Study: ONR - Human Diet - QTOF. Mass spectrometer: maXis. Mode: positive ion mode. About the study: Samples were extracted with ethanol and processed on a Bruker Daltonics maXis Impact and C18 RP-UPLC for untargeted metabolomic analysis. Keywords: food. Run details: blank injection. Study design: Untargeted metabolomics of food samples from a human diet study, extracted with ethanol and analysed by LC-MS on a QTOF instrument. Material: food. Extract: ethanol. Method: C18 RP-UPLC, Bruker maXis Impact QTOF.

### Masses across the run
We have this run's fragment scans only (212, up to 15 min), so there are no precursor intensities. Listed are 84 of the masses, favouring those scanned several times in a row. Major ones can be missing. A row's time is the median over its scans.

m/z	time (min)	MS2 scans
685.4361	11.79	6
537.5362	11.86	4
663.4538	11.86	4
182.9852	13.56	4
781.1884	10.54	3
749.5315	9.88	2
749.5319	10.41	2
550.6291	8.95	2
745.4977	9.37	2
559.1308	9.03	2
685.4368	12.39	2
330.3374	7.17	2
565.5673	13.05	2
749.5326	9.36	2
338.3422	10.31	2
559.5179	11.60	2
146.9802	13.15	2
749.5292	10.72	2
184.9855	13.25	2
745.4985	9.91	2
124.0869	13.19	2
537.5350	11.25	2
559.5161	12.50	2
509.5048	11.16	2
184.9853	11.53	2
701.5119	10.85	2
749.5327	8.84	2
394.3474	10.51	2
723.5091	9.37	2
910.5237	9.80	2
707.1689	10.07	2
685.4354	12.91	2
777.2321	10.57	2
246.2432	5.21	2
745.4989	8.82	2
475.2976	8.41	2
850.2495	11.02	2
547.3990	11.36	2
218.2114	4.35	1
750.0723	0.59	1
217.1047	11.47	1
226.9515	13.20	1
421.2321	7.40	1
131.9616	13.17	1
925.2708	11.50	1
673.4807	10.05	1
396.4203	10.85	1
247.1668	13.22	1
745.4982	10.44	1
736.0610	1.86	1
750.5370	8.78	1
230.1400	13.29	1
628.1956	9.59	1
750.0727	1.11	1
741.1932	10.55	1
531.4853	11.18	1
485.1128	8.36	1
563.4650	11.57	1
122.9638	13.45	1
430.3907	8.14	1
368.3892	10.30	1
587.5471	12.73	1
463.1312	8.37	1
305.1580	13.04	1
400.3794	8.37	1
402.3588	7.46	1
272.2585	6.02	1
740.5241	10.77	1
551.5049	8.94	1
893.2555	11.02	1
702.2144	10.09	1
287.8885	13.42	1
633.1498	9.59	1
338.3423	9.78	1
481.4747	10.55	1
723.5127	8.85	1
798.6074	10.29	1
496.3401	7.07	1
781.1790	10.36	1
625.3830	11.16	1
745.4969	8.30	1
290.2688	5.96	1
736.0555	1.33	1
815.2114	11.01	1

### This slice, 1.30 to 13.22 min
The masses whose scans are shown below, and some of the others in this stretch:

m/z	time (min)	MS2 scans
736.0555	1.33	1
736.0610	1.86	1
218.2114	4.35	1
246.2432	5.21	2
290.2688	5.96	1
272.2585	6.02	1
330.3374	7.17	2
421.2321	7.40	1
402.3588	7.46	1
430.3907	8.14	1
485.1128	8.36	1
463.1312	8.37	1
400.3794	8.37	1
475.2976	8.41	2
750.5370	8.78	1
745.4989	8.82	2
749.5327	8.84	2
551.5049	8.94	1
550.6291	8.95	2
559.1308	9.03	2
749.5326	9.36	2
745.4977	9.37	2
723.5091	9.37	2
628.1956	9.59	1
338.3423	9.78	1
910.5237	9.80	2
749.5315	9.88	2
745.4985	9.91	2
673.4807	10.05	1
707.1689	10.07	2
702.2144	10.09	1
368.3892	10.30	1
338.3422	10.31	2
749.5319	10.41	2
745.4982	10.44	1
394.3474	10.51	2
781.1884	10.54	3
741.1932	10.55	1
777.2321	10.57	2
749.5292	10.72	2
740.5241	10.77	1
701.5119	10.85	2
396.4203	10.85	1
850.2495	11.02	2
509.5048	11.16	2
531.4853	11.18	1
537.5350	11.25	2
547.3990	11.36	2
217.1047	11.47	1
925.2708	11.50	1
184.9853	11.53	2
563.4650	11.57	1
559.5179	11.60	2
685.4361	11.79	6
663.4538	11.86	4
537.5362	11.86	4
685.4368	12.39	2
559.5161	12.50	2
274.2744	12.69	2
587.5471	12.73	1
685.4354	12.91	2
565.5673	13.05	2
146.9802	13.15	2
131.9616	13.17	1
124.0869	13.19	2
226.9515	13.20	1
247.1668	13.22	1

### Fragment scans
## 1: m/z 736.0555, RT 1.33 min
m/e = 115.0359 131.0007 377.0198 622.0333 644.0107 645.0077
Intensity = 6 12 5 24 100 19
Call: Ion C29H15FN7O16+; neutral C29H14FN7O16, RDBE 26; structure open.

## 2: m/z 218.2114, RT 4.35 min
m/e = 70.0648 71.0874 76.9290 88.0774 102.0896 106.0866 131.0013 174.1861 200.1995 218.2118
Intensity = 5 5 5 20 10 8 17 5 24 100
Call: The ion is C12H28NO2+. This scan alone may not settle the call.

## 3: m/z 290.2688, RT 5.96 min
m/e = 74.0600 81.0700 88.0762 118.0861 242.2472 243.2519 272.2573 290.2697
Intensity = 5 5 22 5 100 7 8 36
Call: Ion C16H36NO3+, likely [M+H]+ of C16H35NO3; structure open. (p = 0.81). Likely class: Organonitrogen compounds.
Structure candidates for C16H35NO3 [M+H]+, most likely first:
- N,N-bis(2-hydroxyethyl)dodecan-1-amine oxide, CCCCCCCCCCCC[N+]([O-])(CCO)CCO: 0.46
- not listed: 0.54
Assigned peaks:
- m/z 290.2697 C16H36NO3+ precursor
- m/z 242.2472 C15H32NO+ (loss of CH4O2)
- m/z 118.0861 C5H12NO2+
- m/z 88.0762 C4H10NO+
- m/z 81.0700 C6H9+
- m/z 74.0600 C3H8NO+

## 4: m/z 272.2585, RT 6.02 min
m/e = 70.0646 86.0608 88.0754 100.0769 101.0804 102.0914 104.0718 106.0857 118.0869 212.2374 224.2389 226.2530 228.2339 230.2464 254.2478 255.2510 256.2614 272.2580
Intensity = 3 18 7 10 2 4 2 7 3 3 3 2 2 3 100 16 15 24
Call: Ion C16H34NO2+, likely [M+H]+ of C16H33NO2; structure open. (p = 0.78).
Structure candidates for C16H33NO2 [M+H]+, most likely first:
- CCCCCCCCCCCCN1CCOC(O)C1 (in silico): 0.11
- not listed: 0.89
Assigned peaks:
- m/z 272.2580 C16H34NO2+ precursor
- m/z 254.2478 C16H32NO+ (loss of H2O)
- m/z 106.0857 C4H12NO2+
- m/z 102.0914 C5H12NO+
- m/z 88.0754 C4H10NO+
- m/z 86.0608 C4H8NO+

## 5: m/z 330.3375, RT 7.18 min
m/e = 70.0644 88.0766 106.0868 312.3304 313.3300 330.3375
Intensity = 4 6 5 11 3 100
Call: Ion C20H44NO2+, likely [M+H]+ of C20H43NO2; structure open. (p = 0.70).
Structure candidates for C20H43NO2 [M+H]+, most likely first:
- 2-[hexadecyl(2-hydroxyethyl)amino]ethanol, CCCCCCCCCCCCCCCCN(CCO)CCO: 0.27
- not listed: 0.73
Assigned peaks:
- m/z 330.3375 C20H44NO2+ precursor
- m/z 106.0868 C4H12NO2+
- m/z 88.0766 C4H10NO+
- m/z 70.0644 C4H8N+

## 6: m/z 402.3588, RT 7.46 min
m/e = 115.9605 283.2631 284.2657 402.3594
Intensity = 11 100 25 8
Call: Best ion formula, uncertain: C23H48NO4+. (p = 0.88).
Assigned peaks:
- m/z 402.3594 C23H48NO4+ precursor
- m/z 283.2631 C18H35O2+

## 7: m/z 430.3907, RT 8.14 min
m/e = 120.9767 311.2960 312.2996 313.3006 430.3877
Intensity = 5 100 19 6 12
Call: The ion is C25H52NO4+.

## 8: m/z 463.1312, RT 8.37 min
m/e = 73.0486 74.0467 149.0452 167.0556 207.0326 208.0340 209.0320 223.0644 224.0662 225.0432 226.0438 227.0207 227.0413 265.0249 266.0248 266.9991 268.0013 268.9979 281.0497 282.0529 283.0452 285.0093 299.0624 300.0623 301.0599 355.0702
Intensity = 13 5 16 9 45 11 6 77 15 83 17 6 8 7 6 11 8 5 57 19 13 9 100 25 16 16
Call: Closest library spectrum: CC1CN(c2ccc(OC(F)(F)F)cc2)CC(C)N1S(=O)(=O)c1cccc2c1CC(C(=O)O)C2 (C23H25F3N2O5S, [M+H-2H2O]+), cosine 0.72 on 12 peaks; too weak to name it. No confident formula.

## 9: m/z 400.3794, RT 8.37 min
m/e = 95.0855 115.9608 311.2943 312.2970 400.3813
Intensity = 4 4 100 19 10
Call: Best ion formula, uncertain: C24H50NO3+. (p = 0.90).
Structure candidates for C24H50NO3 [M]+, most likely first:
- 2-hydroxyethyl-dimethyl-(2-octadecanoyloxyethyl)azanium, CCCCCCCCCCCCCCCCCC(=O)OCC[N+](C)(C)CCO: 0.42
- not listed: 0.58
Assigned peaks:
- m/z 400.3813 C24H50NO3+ precursor
- m/z 311.2943 C20H39O2+ (loss of C4H11NO)
- m/z 95.0855 C7H11+

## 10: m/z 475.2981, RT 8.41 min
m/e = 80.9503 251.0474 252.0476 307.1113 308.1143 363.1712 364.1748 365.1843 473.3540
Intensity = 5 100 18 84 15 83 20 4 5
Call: Ion C28H44O4P+, likely [M+H]+ of C28H43O4P; structure open. (p = 0.90). Likely class: Organic phosphoric acids and derivatives.
Assigned peaks:
- m/z 363.1712 C20H28O4P+
- m/z 251.0474 C12H12O4P+

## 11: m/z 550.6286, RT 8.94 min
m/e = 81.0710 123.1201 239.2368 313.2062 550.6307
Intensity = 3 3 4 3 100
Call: Best ion formula, uncertain: C38H80N+.

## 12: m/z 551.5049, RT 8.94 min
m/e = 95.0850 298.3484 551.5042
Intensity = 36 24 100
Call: The ion is C35H67O4+. This scan alone may not settle the call. (p = 0.93).
Assigned peaks:
- m/z 551.5042 C35H67O4+ precursor
- m/z 95.0850 C7H11+

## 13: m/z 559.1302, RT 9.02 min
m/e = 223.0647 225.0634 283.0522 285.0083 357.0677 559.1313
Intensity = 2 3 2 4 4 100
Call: Reads as siloxane background ion. This scan alone may not settle the call. (p = 0.93)

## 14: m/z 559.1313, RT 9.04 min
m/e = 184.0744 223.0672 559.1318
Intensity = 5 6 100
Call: Reads as siloxane background ion. This scan alone may not settle the call. (p = 0.93)

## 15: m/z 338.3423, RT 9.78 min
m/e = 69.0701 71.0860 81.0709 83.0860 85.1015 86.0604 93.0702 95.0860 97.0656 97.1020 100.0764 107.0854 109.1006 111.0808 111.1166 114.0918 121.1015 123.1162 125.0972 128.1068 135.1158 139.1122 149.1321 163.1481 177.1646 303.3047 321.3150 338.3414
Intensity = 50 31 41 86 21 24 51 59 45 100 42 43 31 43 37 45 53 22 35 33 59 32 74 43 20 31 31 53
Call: Ion C22H44NO+, likely [M+H]+ of C22H43NO; structure open. (p = 0.96). Likely class: Fatty Acyls.
Assigned peaks:
- m/z 338.3414 C22H44NO+ precursor
- m/z 321.3150 C22H41O+ (loss of NH3)
- m/z 303.3047 C22H39+ (loss of H2O + NH3)
- m/z 177.1646 C13H21+
- m/z 163.1481 C12H19+
- m/z 149.1321 C11H17+
- m/z 139.1122 C9H15O+
- m/z 128.1068 C7H14NO+
- m/z 123.1162 C9H15+
- m/z 121.1015 C9H13+
- m/z 114.0918 C6H12NO+
- m/z 111.1166 C8H15+
- m/z 111.0808 C7H11O+
- m/z 109.1006 C8H13+
- m/z 107.0854 C8H11+
- m/z 100.0764 C5H10NO+
- m/z 97.1020 C7H13+
- m/z 97.0656 C6H9O+
- m/z 95.0860 C7H11+
- m/z 93.0702 C7H9+
- m/z 86.0604 C4H8NO+
- m/z 85.1015 C6H13+
- m/z 83.0860 C6H11+
- m/z 81.0709 C6H9+
- m/z 71.0860 C5H11+
- m/z 69.0701 C5H9+

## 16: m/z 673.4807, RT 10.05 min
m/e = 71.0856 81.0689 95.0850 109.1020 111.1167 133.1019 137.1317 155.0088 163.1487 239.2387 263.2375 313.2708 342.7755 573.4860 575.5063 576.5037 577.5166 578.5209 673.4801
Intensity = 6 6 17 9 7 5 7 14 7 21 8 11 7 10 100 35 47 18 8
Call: The ion is C37H70O8P+.

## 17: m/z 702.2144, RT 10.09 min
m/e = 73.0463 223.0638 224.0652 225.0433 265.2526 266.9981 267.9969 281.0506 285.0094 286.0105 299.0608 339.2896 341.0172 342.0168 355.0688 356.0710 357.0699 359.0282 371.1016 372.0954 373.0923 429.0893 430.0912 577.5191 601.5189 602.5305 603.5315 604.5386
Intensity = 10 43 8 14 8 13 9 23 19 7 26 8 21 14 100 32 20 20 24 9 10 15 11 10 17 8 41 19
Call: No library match. No confident formula.

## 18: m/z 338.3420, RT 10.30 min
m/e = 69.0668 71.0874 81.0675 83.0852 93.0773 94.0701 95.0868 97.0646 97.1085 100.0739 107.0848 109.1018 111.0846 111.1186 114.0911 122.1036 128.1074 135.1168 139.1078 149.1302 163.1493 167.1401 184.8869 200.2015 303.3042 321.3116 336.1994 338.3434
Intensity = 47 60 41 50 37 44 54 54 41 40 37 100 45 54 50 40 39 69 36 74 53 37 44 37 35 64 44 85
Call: Tentatively the lipid FA 22:1 amide (C22H43NO, [M+H]+).

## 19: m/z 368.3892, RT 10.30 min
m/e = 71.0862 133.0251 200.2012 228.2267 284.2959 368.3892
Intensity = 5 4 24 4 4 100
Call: Ion C24H50NO+, likely [M+H]+ of C24H49NO; structure open. (p = 0.75).
Structure candidates for C24H49NO [M+H]+, most likely first:
- N-dodecyldodecanamide, CCCCCCCCCCCCNC(=O)CCCCCCCCCCC: 0.42
- N-decyltetradecanamide, CCCCCCCCCCCCCC(=O)NCCCCCCCCCC: 0.13
- not listed: 0.45
Assigned peaks:
- m/z 368.3892 C24H50NO+ precursor
- m/z 284.2959 C18H38NO+ (loss of C6H12)
- m/z 200.2012 C12H26NO+
- m/z 71.0862 C5H11+

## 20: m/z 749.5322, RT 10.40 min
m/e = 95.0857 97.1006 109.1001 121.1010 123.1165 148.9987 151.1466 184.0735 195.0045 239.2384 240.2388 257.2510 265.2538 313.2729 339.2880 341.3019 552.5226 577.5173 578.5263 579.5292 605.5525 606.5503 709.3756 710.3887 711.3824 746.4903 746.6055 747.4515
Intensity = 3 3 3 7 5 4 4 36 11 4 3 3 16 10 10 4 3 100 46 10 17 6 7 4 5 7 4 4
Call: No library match. No confident formula. Small ions: 123.1165 C9H15+, 121.1010 C9H13+.

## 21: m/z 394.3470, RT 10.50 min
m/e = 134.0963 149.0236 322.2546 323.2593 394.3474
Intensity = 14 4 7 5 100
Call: [M+H]+ of C28H43N; best candidate, uncertain: DODPA, CC(C)(C)CC(C)(C)c1ccc(Nc2ccc(C(C)(C)CC(C)(C)C)cc2)cc1.

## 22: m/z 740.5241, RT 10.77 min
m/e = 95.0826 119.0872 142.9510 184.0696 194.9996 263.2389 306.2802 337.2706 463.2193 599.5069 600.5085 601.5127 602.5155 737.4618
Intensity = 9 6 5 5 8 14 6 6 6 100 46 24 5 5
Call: The ion is C41H75NO8P+. This scan alone may not settle the call.

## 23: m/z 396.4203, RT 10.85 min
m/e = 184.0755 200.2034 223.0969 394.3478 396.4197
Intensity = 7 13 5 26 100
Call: Best ion formula, uncertain: C26H54NO+. This scan alone may not settle the call.

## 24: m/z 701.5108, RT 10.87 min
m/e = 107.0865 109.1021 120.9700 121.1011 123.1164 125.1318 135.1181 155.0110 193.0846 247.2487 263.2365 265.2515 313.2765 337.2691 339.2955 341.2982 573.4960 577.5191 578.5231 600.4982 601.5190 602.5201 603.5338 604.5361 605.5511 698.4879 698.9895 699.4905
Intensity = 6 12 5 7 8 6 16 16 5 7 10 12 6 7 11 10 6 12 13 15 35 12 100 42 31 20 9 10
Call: Ion C39H74O8P+, likely [M+H]+ of C39H73O8P; structure open. (p = 0.95). Likely class: Glycerophospholipids.
Assigned peaks:
- m/z 605.5511 C39H73O4+ (loss of HO4P)
- m/z 603.5338 C39H71O4+ (loss of H3PO4)
- m/z 601.5190 C39H69O4+
- m/z 577.5191 C37H69O4+
- m/z 263.2365 C18H31O+
- m/z 155.0110 C3H8O5P+
- m/z 125.1318 C9H17+
- m/z 123.1164 C9H15+
- m/z 121.1011 C9H13+
- m/z 109.1021 C8H13+
- m/z 107.0865 C8H11+

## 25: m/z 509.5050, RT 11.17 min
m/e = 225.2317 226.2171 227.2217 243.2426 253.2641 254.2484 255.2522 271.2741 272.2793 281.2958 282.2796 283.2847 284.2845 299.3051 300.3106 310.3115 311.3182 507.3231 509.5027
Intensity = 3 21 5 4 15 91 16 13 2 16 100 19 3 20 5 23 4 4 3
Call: [M+H]+ of C32H64N2O2; a weak lead is N-[2-(tetradecanoylamino)ethyl]hexadecanamide, CCCCCCCCCCCCCCCC(=O)NCCNC(=O)CCCCCCCCCCCCC or something close to it. (p = 0.50). Likely class: Fatty Acyls.
Assigned peaks:
- m/z 509.5027 C32H65N2O2+ precursor
- m/z 310.3115 C20H40NO+
- m/z 299.3051 C18H39N2O+
- m/z 282.2796 C18H36NO+
- m/z 281.2958 C18H37N2+
- m/z 271.2741 C16H35N2O+
- m/z 254.2484 C16H32NO+
- m/z 253.2641 C16H33N2+
- m/z 226.2171 C14H28NO+

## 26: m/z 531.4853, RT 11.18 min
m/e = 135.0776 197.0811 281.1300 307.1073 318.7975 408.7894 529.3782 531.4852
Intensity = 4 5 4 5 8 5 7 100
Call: Appears at about the same time as scan 25, and the two masses fit one molecule, C32H64N2O2, as [M+H]+ there and [M+Na]+ here. So this ion is probably C32H64N2NaO2+.

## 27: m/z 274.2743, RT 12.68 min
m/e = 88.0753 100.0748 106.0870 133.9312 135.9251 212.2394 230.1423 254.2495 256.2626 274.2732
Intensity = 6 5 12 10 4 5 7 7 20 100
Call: Ion C16H36NO2+, likely [M+H]+ of C16H35NO2; structure open. (p = 0.98).
Structure candidates, most likely first:
- Lauryldiethanolamine, CCCCCCCCCCCCN(CCO)CCO as [M+H]+: 0.49
- Palmitic acid, CCCCCCCCCCCCCCCC(=O)O as [M+NH4]+: 0.04
- not listed: 0.47
Assigned peaks:
- m/z 274.2732 C16H36NO2+ precursor
- m/z 256.2626 C16H34NO+ (loss of H2O)
- m/z 106.0870 C4H12NO2+
- m/z 100.0748 C5H10NO+
- m/z 88.0753 C4H10NO+

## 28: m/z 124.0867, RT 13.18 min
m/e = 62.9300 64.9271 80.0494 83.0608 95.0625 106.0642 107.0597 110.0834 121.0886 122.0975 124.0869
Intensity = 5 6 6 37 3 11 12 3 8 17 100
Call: The ion is C6H10N3+. (p = 1.00). Likely class: Diazines.
Assigned peaks:
- m/z 124.0869 C6H10N3+ precursor
- m/z 107.0597 C6H7N2+ (loss of NH3)
- m/z 83.0608 C4H7N2+ (loss of C2H3N)
- m/z 80.0494 C5H6N+ (loss of CH4N2)

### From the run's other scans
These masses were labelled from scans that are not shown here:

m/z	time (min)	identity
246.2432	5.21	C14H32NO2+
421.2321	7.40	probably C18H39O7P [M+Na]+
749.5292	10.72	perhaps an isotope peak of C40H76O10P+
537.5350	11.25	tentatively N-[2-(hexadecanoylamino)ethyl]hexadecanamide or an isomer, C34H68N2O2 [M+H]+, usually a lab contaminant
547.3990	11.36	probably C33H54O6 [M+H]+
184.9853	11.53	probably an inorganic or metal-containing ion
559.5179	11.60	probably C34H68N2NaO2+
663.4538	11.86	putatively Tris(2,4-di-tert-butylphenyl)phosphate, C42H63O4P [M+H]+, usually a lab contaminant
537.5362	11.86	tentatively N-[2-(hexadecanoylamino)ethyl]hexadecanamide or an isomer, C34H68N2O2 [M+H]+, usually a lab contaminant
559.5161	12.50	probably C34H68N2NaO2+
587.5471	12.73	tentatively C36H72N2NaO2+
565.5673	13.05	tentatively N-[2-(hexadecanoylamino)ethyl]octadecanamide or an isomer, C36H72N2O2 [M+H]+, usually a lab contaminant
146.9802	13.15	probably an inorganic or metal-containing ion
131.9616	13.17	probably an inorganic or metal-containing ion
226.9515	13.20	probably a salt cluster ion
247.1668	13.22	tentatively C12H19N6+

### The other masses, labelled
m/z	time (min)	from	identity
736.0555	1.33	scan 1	C29H15FN7O16+
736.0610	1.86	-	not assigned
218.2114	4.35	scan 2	probably C12H28NO2+
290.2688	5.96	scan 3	probably C16H35NO3 [M+H]+
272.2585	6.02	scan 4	probably C16H33NO2 [M+H]+
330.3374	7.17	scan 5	probably C20H43NO2 [M+H]+
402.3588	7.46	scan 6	tentatively C23H48NO4+
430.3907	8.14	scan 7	probably C25H52NO4+
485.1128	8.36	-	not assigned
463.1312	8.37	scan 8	not assigned
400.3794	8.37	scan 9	tentatively C24H50NO3+
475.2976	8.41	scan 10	probably C28H43O4P [M+H]+
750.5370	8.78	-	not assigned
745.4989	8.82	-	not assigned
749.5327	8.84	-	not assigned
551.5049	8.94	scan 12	probably C35H67O4+
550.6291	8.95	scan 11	tentatively C38H80N+
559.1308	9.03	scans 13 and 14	probably a siloxane background ion
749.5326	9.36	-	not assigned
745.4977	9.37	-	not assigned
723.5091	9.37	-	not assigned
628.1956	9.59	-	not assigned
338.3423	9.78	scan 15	probably C22H43NO [M+H]+
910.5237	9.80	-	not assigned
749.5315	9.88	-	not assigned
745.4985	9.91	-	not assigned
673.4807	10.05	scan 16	probably C37H70O8P+
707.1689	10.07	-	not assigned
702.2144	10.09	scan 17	not assigned
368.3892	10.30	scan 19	probably C24H49NO [M+H]+
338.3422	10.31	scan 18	tentatively FA 22:1 amide, C22H43NO [M+H]+, usually a lab contaminant
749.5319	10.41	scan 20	not assigned
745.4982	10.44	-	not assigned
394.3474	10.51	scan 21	tentatively DODPA, C28H43N [M+H]+, usually a lab contaminant
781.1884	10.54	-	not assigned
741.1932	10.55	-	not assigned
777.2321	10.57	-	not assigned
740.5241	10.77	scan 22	probably C41H75NO8P+
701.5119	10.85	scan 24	probably C39H73O8P [M+H]+
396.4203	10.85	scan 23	tentatively C26H54NO+
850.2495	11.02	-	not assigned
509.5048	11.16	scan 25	tentatively N-[2-(tetradecanoylamino)ethyl]hexadecanamide or an isomer, C32H64N2O2 [M+H]+, usually a lab contaminant
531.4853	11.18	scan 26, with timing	probably [M+Na]+ of the molecule that gives 509.5048 (C32H64N2O2), usually a lab contaminant
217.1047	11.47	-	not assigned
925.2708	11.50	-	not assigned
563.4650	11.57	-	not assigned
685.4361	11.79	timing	probably [M+Na]+ of the molecule that gives 663.4538 (putatively Tris(2,4-di-tert-butylphenyl)phosphate), usually a lab contaminant
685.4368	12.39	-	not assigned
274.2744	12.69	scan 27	probably C16H35NO2 [M+H]+
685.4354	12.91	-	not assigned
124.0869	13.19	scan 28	C6H10N3+

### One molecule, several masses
- At 11.16 min, 2 masses probably come from one molecule, tentatively N-[2-(tetradecanoylamino)ethyl]hexadecanamide or an isomer (C32H64N2O2), usually a lab contaminant: 509.5048 [M+H]+ and 531.4853 [M+Na]+.
- At 11.86 min, 2 masses probably come from one molecule, putatively Tris(2,4-di-tert-butylphenyl)phosphate (C42H63O4P), usually a lab contaminant: 663.4538 [M+H]+ and 685.4361 [M+Na]+.